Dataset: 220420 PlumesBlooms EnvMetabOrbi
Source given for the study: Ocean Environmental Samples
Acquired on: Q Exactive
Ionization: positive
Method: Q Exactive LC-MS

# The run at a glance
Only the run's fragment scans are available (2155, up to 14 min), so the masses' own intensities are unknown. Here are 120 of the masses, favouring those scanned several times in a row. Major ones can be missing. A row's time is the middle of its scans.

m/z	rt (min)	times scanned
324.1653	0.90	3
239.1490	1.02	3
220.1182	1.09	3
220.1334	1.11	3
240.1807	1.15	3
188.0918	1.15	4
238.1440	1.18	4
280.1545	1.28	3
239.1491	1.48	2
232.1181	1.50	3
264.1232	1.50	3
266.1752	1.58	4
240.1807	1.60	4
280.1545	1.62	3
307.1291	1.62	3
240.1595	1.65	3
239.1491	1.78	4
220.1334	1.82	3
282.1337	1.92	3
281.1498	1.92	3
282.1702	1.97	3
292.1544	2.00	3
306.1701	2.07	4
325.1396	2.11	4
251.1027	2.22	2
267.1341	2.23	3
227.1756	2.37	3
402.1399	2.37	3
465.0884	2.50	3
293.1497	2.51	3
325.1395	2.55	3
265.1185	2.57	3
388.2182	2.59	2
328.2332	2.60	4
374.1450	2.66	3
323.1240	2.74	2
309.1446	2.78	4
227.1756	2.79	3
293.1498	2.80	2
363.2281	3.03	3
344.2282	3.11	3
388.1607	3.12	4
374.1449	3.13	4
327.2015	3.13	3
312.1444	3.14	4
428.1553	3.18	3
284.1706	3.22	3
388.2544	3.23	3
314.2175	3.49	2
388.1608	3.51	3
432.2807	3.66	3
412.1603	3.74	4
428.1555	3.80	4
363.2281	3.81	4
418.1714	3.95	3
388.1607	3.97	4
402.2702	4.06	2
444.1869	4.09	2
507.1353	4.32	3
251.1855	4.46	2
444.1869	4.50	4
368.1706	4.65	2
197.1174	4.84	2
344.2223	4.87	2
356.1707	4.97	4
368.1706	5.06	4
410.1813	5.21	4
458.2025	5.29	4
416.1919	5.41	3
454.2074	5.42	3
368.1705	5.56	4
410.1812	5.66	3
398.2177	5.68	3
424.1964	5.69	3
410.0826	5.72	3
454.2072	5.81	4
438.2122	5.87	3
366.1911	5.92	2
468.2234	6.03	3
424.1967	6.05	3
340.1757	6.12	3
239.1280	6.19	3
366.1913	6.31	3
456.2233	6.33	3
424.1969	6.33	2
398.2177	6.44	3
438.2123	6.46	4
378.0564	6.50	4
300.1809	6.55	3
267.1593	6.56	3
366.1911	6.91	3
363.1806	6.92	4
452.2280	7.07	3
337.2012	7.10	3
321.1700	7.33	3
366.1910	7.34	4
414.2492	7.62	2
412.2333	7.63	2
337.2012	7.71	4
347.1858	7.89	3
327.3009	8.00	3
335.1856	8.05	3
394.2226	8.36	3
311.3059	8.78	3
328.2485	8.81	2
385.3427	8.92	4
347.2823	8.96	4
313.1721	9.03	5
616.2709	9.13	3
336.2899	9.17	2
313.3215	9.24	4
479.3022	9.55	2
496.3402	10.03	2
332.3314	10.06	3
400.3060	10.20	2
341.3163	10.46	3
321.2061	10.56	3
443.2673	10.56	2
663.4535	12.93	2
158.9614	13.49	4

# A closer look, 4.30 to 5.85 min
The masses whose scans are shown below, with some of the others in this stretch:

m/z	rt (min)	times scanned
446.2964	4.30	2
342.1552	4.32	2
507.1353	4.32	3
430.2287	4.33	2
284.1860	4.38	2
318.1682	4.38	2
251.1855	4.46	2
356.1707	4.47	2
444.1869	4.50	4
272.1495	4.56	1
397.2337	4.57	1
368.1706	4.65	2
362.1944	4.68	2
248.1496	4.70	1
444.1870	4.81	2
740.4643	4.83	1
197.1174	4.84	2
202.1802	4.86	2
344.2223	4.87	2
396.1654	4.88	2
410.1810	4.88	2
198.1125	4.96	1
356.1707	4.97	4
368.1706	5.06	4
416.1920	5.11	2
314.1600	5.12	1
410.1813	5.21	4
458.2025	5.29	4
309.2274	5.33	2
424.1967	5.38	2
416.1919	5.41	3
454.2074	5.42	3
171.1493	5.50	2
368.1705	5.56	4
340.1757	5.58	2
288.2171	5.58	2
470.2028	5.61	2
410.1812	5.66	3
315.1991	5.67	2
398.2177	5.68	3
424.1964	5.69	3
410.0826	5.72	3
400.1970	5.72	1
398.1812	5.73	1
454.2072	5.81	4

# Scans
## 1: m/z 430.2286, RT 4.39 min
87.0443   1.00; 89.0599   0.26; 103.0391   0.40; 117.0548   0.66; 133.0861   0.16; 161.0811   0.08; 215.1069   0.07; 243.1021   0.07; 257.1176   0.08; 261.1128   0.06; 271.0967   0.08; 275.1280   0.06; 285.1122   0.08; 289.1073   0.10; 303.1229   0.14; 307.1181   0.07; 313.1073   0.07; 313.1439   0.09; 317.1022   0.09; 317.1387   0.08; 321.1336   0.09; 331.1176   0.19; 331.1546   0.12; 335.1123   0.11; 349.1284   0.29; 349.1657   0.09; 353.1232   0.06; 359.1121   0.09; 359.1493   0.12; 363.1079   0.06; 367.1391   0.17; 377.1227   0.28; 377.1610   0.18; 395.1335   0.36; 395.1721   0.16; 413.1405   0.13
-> C17H36NO11+; most likely C17H32O11 as [M+NH4]+. No structure assigned. (p = 0.96).
Peaks: 87.0443 C4H7O2+ | 89.0599 C4H9O2+ | 103.0391 C4H7O3+ | 117.0548 C5H9O3+ | 133.0861 C6H13O3+ | 161.0811 C7H13O4+ | 215.1069 C14H15O2+
Chance of each structure for C17H32O11 [M+NH4]+: 0.44 COC(=O)COCCOCCOCCOCCOCCOCCOCC(=O)O | 0.56 something else

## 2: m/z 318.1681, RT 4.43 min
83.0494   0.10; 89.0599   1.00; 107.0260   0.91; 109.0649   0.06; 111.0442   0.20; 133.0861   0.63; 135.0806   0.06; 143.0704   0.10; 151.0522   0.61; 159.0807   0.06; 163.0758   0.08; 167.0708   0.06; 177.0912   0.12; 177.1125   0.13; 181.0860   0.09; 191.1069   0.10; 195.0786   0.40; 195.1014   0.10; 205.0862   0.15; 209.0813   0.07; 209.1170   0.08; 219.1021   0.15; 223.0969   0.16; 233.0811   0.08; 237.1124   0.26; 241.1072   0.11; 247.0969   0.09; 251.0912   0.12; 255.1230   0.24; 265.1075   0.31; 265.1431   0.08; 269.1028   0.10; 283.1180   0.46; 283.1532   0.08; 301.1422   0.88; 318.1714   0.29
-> Composition C12H29ClNO6+; not identified further. (p = 0.92).
Peaks: 83.0494 C5H7O+ | 89.0599 C4H9O2+ | 107.0260 C4H8ClO+ | 109.0649 C7H9O+ | 111.0442 C6H7O2+ | 133.0861 C6H13O3+ | 135.0806 C9H11O+ | 143.0704 C7H11O3+ | 151.0522 C6H12ClO2+ | 301.1422 C12H26ClO6+ (loss of NH3) | 318.1714 precursor

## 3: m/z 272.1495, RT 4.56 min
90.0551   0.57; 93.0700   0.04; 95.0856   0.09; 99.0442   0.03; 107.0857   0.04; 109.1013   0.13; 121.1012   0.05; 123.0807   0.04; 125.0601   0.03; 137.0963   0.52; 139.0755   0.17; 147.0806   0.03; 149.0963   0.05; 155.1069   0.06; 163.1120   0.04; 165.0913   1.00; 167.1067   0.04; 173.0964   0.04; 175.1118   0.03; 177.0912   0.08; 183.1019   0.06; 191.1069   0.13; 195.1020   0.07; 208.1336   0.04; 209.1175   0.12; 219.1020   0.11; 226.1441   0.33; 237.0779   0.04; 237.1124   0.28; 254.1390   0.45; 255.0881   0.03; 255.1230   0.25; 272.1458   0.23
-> Composition C13H22NO5+; not identified further. (p = 1.00).
Peaks: 90.0551 C3H8NO2+ | 95.0856 C7H11+ | 109.1013 C8H13+ | 121.1012 C9H13+ | 137.0963 C9H13O+ | 139.0755 C8H11O2+ | 149.0963 C10H13O+ | 155.1069 C9H15O2+ | 165.0913 C10H13O2+ | 167.1067 C10H15O2+ | 177.0912 C11H13O2+ | 183.1019 C10H15O3+ (loss of C3H7NO2) | 191.1069 C12H15O2+ | 195.1020 C11H15O3+ (loss of C2H7NO2) | 209.1175 C12H17O3+ (loss of CH5NO2) | 219.1020 C13H15O3+ (loss of 2 H2O + NH3) | 226.1441 C12H20NO3+ (loss of CH2O2) | 237.1124 C13H17O4+ (loss of H2O + NH3) | 254.1390 C13H20NO4+ (loss of H2O) | 255.1230 C13H19O5+ (loss of NH3)

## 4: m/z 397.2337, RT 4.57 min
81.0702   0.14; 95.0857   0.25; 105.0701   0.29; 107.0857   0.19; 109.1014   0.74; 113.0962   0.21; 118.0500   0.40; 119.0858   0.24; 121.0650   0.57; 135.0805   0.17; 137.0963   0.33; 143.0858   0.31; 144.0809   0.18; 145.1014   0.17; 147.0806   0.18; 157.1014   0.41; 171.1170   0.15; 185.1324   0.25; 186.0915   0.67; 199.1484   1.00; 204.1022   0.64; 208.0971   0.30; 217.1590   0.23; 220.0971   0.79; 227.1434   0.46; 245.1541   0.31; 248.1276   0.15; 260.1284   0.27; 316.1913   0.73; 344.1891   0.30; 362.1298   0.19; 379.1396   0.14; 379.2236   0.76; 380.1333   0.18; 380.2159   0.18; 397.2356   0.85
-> Best ion formula, uncertain: C20H33N2O6+. (p = 0.64).
Peaks: 81.0702 C6H9+ | 95.0857 C7H11+ | 105.0701 C8H9+ | 107.0857 C8H11+ | 109.1014 C8H13+ | 113.0962 C7H13O+ | 118.0500 C4H8NO3+ | 119.0858 C9H11+ | 121.0650 C8H9O+ | 135.0805 C9H11O+ | 137.0963 C9H13O+ | 143.0858 C11H11+ | 144.0809 C10H10N+ | 145.1014 C11H13+ | 147.0806 C10H11O+ | 157.1014 C12H13+ | 171.1170 C13H15+ | 185.1324 C14H17+ | 186.0915 C12H12NO+ | 199.1484 C15H19+ | 204.1022 C12H14NO2+ | 208.0971 C11H14NO3+ | 217.1590 C15H21O+ | 220.0971 C12H14NO3+ | 245.1541 C16H21O2+ | 248.1276 C14H18NO3+ | 316.1913 C19H26NO3+ | 379.2236 C20H31N2O5+ (loss of H2O) | 397.2356 precursor

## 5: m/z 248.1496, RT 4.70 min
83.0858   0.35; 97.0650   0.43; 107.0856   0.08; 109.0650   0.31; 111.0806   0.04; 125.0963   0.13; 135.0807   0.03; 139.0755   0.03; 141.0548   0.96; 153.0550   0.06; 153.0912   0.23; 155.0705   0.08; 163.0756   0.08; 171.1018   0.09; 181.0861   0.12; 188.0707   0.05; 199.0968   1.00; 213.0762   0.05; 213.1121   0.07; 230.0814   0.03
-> C11H22NO5+; most likely C11H18O5 as [M+NH4]+. No structure assigned. (p = 0.99).
Peaks: 83.0858 C6H11+ | 97.0650 C6H9O+ | 107.0856 C8H11+ | 109.0650 C7H9O+ | 111.0806 C7H11O+ | 125.0963 C8H13O+ | 153.0550 C8H9O3+ | 153.0912 C9H13O2+ | 155.0705 C8H11O3+ | 163.0756 C10H11O2+ | 171.1018 C9H15O3+ (loss of C2H7NO2) | 181.0861 C10H13O3+ | 199.0968 C10H15O4+ | 213.1121 C11H17O4+ (loss of H2O + NH3)

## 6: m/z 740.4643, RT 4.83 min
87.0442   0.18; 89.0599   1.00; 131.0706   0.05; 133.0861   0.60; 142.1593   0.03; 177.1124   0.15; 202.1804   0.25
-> Composition C32H70NO17+; not identified further. (p = 0.91).
Peaks: 87.0442 C4H7O2+ | 89.0599 C4H9O2+ | 131.0706 C6H11O3+ | 133.0861 C6H13O3+ | 177.1124 C8H17O4+ | 202.1804 C11H24NO2+

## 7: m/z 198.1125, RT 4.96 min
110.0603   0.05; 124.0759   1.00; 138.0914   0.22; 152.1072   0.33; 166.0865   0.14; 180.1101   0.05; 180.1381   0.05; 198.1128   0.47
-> C10H16NO3+; most likely C10H15NO3 as [M+H]+. No structure assigned. (p = 0.71).
Peaks: 110.0603 C6H8NO+ (loss of C4H8O2) | 124.0759 C7H10NO+ (loss of C3H6O2) | 138.0914 C8H12NO+ (loss of C2H4O2) | 152.1072 C9H14NO+ (loss of CH2O2) | 166.0865 C9H12NO2+ (loss of CH4O) | 198.1128 precursor

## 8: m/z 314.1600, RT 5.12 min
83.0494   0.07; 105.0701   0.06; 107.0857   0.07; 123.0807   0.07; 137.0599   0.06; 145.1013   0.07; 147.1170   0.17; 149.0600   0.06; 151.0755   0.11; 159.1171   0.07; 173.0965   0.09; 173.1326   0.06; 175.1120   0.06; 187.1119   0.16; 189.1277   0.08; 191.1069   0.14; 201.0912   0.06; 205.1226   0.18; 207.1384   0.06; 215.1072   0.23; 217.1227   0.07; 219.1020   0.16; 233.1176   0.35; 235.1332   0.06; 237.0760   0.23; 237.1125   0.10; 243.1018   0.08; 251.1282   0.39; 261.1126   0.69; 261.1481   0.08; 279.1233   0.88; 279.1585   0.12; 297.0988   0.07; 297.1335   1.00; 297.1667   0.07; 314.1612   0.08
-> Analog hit: Ambrosic acid | C=C(C(=O)O)C1CC2(C)C(=O)CCC23OC1CC3C | [M+NH4]+ | delta +31.9898 | +O2. Ion C15H24NO6+, neutral C15H20O6. Treat the relationship as a lead only.
Peaks: 105.0701 C8H9+ | 107.0857 C8H11+ | 123.0807 C8H11O+ | 137.0599 C8H9O2+ | 145.1013 C11H13+ | 147.1170 C11H15+ | 151.0755 C9H11O2+ | 159.1171 C12H15+ | 173.0965 C12H13O+ | 173.1326 C13H17+ | 175.1120 C12H15O+ | 187.1119 C13H15O+ | 191.1069 C12H15O2+ | 201.0912 C13H13O2+ | 205.1226 C13H17O2+ | 215.1072 C14H15O2+ | 217.1227 C14H17O2+ | 219.1020 C13H15O3+ | 233.1176 C14H17O3+ | 243.1018 C15H15O3+ | 251.1282 C14H19O4+ (loss of CH5NO2) | 261.1126 C15H17O4+ (loss of 2 H2O + NH3) | 279.1233 C15H19O5+ (loss of H2O + NH3) | 297.1335 C15H21O6+ (loss of NH3) | 314.1612 precursor

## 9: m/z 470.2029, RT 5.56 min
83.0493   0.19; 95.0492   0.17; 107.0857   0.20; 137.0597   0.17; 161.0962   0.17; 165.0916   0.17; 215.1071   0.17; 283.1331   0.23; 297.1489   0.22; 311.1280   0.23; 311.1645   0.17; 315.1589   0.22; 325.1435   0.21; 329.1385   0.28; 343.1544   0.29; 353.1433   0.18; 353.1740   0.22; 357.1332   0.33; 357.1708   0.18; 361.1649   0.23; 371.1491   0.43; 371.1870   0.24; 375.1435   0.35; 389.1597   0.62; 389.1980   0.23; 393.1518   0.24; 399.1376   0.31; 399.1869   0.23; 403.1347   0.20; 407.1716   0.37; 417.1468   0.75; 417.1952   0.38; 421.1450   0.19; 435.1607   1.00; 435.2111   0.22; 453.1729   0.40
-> C22H32NO10+; most likely C22H28O10 as [M+NH4]+. No structure assigned. (p = 0.94).
Peaks: 83.0493 C5H7O+ | 95.0492 C6H7O+ | 107.0857 C8H11+ | 137.0597 C8H9O2+ | 161.0962 C11H13O+ | 165.0916 C10H13O2+ | 215.1071 C14H15O2+ | 297.1489 C19H21O3+ | 311.1280 C19H19O4+ | 311.1645 C20H23O3+ | 315.1589 C19H23O4+ | 325.1435 C20H21O4+ | 329.1385 C19H21O5+ | 343.1544 C20H23O5+ | 357.1332 C20H21O6+ | 357.1708 C21H25O5+ | 361.1649 C20H25O6+ | 371.1491 C21H23O6+ | 375.1435 C20H23O7+ | 389.1597 C21H25O7+ | 407.1716 C21H27O8+ (loss of CH5NO2)

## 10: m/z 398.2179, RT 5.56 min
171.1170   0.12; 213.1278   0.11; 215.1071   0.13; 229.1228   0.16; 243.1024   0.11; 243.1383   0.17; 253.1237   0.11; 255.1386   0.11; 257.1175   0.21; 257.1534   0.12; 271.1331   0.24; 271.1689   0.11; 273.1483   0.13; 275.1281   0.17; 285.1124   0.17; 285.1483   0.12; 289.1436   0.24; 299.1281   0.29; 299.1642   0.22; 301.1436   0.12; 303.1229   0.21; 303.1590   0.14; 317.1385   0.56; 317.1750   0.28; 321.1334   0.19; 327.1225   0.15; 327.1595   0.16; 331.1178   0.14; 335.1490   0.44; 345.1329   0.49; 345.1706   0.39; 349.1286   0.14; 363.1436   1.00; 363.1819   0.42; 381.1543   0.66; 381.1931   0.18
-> C20H32NO7+; most likely C20H28O7 as [M+NH4]+. No structure assigned. (p = 0.97).
Peaks: 171.1170 C13H15+ | 213.1278 C15H17O+ | 215.1071 C14H15O2+ | 255.1386 C17H19O2+ | 257.1534 C17H21O2+ | 271.1331 C17H19O3+ | 271.1689 C18H23O2+ | 273.1483 C17H21O3+ | 285.1124 C17H17O4+ | 285.1483 C18H21O3+ | 289.1436 C17H21O4+ | 299.1281 C18H19O4+ | 299.1642 C19H23O3+ | 301.1436 C18H21O4+ | 303.1229 C17H19O5+ | 303.1590 C18H23O4+ | 317.1385 C18H21O5+ | 317.1750 C19H25O4+ | 321.1334 C17H21O6+ | 327.1595 C20H23O4+ | 335.1490 C18H23O6+ | 345.1706 C20H25O5+ (loss of 2 H2O + NH3)

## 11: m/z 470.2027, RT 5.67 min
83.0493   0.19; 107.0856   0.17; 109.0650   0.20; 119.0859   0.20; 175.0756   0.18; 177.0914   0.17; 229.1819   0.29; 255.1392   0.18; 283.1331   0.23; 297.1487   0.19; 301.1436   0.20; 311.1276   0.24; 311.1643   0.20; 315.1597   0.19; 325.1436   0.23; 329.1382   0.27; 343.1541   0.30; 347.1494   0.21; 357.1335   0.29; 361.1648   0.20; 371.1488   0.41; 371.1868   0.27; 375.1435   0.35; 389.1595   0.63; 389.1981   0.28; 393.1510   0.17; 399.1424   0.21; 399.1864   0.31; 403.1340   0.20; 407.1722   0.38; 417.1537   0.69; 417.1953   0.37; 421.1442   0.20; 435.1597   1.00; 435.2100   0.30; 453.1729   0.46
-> Composition C22H32NO10+; not identified further. (p = 1.00).
Peaks: 83.0493 C5H7O+ | 107.0856 C8H11+ | 109.0650 C7H9O+ | 119.0859 C9H11+ | 175.0756 C11H11O2+ | 177.0914 C11H13O2+ | 229.1819 C16H23N+• | 255.1392 C17H19O2+ | 297.1487 C19H21O3+ | 301.1436 C18H21O4+ | 311.1276 C19H19O4+ | 311.1643 C20H23O3+ | 315.1597 C19H23O4+ | 325.1436 C20H21O4+ | 329.1382 C19H21O5+ | 343.1541 C20H23O5+ | 347.1494 C19H23O6+ | 357.1335 C20H21O6+ | 361.1648 C20H25O6+ | 371.1488 C21H23O6+ | 375.1435 C20H23O7+ | 389.1595 C21H25O7+ | 417.1537 C22H25O8+ (loss of 2 H2O + NH3)

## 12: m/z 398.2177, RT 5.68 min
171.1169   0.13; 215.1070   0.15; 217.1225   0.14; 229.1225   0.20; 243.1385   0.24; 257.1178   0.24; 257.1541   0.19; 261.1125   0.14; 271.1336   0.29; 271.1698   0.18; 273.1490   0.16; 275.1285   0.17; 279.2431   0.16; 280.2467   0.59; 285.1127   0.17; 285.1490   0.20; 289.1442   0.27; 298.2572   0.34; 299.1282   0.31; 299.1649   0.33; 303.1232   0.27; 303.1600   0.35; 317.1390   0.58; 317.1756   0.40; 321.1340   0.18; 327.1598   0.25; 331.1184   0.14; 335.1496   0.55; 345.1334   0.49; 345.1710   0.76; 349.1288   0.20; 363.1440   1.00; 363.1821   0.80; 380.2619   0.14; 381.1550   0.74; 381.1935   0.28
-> C20H32NO7+; most likely C20H28O7 as [M+NH4]+. No structure assigned. (p = 0.85).
Peaks: 171.1169 C13H15+ | 215.1070 C14H15O2+ | 217.1225 C14H17O2+ | 257.1541 C17H21O2+ | 271.1336 C17H19O3+ | 271.1698 C18H23O2+ | 273.1490 C17H21O3+ | 285.1127 C17H17O4+ | 285.1490 C18H21O3+ | 289.1442 C17H21O4+ | 299.1282 C18H19O4+ | 299.1649 C19H23O3+ | 303.1232 C17H19O5+ | 303.1600 C18H23O4+ | 317.1390 C18H21O5+ | 317.1756 C19H25O4+ | 321.1340 C17H21O6+ | 327.1598 C20H23O4+ | 335.1496 C18H23O6+ | 345.1710 C20H25O5+ (loss of 2 H2O + NH3)

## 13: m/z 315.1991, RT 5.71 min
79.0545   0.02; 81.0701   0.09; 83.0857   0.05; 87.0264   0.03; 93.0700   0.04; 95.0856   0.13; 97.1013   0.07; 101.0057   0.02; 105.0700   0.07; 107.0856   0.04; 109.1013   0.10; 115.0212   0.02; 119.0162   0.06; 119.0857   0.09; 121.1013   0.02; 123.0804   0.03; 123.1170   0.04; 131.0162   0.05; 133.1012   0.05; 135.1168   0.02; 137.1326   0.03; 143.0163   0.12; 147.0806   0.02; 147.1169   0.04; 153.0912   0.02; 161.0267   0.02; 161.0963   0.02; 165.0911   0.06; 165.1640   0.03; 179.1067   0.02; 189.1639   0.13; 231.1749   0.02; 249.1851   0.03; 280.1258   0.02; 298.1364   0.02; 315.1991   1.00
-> Tentative formulas, best first: C17H31O3S+ 0.58. Assuming C17H31O3S+: assigned product ions: 249.1851 C16H25O2+, 231.1749 C16H23O+, 189.1639 C14H21+, 179.1067 C11H15O2+, 165.1640 C12H21+, 165.0911 C10H13O2+, 161.0963 C11H13O+, 161.0267 C6H9O3S+, 153.0912 C9H13O2+, 147.1169 C11H15+, 147.0806 C10H11O+, 143.0163 C6H7O2S+, 137.1326 C10H17+, 135.1168 C10H15+, 133.1012 C10H13+, 131.0162 C5H7O2S+, 123.1170 C9H15+, 123.0804 C8H11O+, 121.1013 C9H13+, 119.0857 C9H11+, 119.0162 C4H7O2S+, 115.0212 C5H7OS+, 109.1013 C8H13+, 107.0856 C8H11+, 105.0700 C8H9+, 101.0057 C4H5OS+, 97.1013 C7H13+, 95.0856 C7H11+, 93.0700 C7H9+, 87.0264 C4H7S+, 83.0857 C6H11+, 81.0701 C6H9+, 79.0545 C6H7+.

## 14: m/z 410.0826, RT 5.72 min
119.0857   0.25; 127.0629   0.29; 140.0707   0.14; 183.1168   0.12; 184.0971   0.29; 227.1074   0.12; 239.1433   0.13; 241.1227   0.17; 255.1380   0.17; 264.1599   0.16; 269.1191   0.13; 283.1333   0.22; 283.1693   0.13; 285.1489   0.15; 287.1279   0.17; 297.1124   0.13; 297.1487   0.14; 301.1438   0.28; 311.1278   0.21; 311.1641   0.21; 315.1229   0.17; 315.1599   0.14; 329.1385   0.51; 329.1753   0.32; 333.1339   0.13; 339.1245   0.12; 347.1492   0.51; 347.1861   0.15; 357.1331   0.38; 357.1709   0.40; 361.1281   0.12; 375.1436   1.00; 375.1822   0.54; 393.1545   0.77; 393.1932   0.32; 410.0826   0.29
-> By mass alone: 140.0707 C7H10NO2+, 119.0857 C9H11+.

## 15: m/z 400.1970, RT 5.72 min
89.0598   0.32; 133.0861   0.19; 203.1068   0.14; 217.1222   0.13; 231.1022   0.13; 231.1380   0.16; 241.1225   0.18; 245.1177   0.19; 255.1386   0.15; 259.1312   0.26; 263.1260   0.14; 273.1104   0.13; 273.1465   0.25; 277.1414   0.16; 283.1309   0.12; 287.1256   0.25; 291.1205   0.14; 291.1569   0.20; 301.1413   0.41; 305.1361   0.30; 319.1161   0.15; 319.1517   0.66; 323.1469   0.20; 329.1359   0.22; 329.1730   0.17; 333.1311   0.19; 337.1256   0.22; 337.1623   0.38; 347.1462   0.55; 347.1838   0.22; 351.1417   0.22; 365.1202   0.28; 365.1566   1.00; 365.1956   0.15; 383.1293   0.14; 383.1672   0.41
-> Composition C19H30NO8+; not identified further. This scan alone may not settle the call.

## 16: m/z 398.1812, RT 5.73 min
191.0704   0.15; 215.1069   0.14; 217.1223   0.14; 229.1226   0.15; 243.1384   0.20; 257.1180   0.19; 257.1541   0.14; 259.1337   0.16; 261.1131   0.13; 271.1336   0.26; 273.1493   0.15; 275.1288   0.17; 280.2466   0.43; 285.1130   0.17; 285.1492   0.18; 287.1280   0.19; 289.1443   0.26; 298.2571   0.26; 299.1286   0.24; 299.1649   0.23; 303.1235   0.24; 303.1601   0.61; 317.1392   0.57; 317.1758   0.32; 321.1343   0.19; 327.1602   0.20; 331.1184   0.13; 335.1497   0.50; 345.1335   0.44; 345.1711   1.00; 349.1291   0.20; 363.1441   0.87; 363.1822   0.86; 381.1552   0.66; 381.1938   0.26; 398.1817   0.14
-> C19H28NO8+; most likely C19H24O8 as [M+NH4]+. No structure assigned. (p = 0.97).
Peaks: 191.0704 C11H11O3+ | 215.1069 C14H15O2+ | 217.1223 C14H17O2+ | 229.1226 C15H17O2+ | 243.1384 C16H19O2+ | 257.1180 C16H17O3+ | 257.1541 C17H21O2+ | 259.1337 C16H19O3+ | 261.1131 C15H17O4+ | 271.1336 C17H19O3+ | 273.1493 C17H21O3+ | 275.1288 C16H19O4+ | 285.1130 C17H17O4+ | 285.1492 C18H21O3+ | 287.1280 C17H19O4+ | 289.1443 C17H21O4+ | 299.1286 C18H19O4+ | 303.1235 C17H19O5+ | 303.1601 C18H23O4+ (loss of CH5NO4) | 317.1392 C18H21O5+ | 321.1343 C17H21O6+ (loss of C2H7NO2) | 331.1184 C18H19O6+ | 335.1497 C18H23O6+ (loss of CH5NO2) | 345.1335 C19H21O6+ (loss of 2 H2O + NH3) | 349.1291 C18H21O7+ | 363.1441 C19H23O7+ (loss of H2O + NH3) | 381.1552 C19H25O8+ (loss of NH3) | 398.1817 precursor

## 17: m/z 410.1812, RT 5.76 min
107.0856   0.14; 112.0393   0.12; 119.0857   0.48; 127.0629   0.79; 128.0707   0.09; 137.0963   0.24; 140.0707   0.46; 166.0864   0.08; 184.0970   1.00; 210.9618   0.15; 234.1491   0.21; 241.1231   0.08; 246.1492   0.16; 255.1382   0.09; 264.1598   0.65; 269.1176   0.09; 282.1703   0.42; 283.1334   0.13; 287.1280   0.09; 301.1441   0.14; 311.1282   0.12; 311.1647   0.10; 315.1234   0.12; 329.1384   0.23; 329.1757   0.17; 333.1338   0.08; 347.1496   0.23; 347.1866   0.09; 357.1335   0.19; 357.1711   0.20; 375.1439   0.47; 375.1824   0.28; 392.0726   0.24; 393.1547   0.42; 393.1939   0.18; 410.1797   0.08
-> Best ion formula, uncertain: C20H28NO8+. (p = 0.75).
Peaks: 107.0856 C8H11+ | 112.0393 C5H6NO2+ | 119.0857 C9H11+ | 128.0707 C6H10NO2+ | 137.0963 C9H13O+ | 140.0707 C7H10NO2+ | 166.0864 C9H12NO2+ | 184.0970 C9H14NO3+ | 234.1491 C14H20NO2+ | 241.1231 C16H17O2+ | 246.1492 C15H20NO2+ | 255.1382 C17H19O2+ | 264.1598 C15H22NO3+ | 269.1176 C17H17O3+ | 282.1703 C15H24NO4+ | 283.1334 C18H19O3+ | 287.1280 C17H19O4+ | 301.1441 C18H21O4+ | 311.1282 C19H19O4+ | 315.1234 C18H19O5+ | 329.1384 C19H21O5+ | 333.1338 C18H21O6+ (loss of C2H7NO2) | 347.1496 C19H23O6+ (loss of CH5NO2) | 357.1335 C20H21O6+ (loss of 2 H2O + NH3) | 375.1439 C20H23O7+ (loss of H2O + NH3) | 393.1547 C20H25O8+ (loss of NH3) | 410.1797 precursor

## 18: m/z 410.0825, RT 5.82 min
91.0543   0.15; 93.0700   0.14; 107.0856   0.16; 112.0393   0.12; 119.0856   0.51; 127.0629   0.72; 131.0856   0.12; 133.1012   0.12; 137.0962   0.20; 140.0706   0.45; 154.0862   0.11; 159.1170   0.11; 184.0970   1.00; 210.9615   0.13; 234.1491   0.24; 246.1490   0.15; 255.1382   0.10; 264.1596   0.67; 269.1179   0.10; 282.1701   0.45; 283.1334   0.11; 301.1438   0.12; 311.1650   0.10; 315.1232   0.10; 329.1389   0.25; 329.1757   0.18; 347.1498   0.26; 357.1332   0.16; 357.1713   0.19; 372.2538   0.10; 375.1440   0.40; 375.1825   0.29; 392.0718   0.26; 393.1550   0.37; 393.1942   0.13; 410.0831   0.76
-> Losses from the precursor: H2O to 392.0718. By mass alone: 159.1170 C12H15+, 154.0862 C8H12NO2+, 140.0706 C7H10NO2+, 137.0962 C9H13O+, 133.1012 C10H13+, 131.0856 C10H11+, 119.0856 C9H11+, 112.0393 C5H6NO2+, 107.0856 C8H11+, 93.0700 C7H9+, 91.0543 C7H7+. Possible markers: 91.0543 (benzyl or tropylium).

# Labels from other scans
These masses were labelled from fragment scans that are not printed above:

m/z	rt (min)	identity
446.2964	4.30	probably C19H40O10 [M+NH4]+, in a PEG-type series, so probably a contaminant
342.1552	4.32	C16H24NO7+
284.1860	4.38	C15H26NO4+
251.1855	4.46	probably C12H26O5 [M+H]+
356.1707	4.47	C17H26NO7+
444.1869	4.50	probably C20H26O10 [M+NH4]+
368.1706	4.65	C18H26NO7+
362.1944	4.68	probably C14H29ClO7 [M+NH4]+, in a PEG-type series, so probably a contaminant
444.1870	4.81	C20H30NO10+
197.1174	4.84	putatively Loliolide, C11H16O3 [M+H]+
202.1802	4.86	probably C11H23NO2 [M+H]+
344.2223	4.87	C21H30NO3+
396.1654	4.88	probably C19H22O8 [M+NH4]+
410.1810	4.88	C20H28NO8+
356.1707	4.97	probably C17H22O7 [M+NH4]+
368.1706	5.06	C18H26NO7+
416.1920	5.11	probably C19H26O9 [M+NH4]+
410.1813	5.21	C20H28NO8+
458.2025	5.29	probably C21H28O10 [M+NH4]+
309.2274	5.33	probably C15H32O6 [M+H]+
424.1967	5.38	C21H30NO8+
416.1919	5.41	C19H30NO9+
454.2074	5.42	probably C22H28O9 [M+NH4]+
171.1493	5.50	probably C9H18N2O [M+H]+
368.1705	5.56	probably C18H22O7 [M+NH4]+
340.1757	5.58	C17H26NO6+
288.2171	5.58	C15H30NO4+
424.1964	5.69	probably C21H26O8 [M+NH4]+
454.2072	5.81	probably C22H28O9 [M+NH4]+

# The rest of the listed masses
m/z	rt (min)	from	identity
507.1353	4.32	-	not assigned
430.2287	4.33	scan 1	probably C17H32O11 [M+NH4]+
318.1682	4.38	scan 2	C12H29ClNO6+, in a PEG-type series, so probably a contaminant
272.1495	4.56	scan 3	C13H22NO5+
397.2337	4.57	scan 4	tentatively C20H33N2O6+
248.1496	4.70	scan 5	probably C11H18O5 [M+NH4]+
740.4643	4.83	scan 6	C32H70NO17+, in a PEG-type series, so probably a contaminant
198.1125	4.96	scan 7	probably C10H15NO3 [M+H]+
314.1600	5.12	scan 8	probably C15H20O6 [M+NH4]+
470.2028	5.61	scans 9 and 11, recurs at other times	probably C22H28O10 [M+NH4]+ (perhaps background, or a peak's tail)
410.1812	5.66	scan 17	tentatively C20H28NO8+
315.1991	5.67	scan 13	not assigned
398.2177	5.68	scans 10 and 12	probably C20H28O7 [M+NH4]+
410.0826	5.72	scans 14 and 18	not assigned
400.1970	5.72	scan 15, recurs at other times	probably C19H30NO8+ (perhaps background, or a peak's tail)
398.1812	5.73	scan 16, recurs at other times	probably C19H24O8 [M+NH4]+ (perhaps background, or a peak's tail)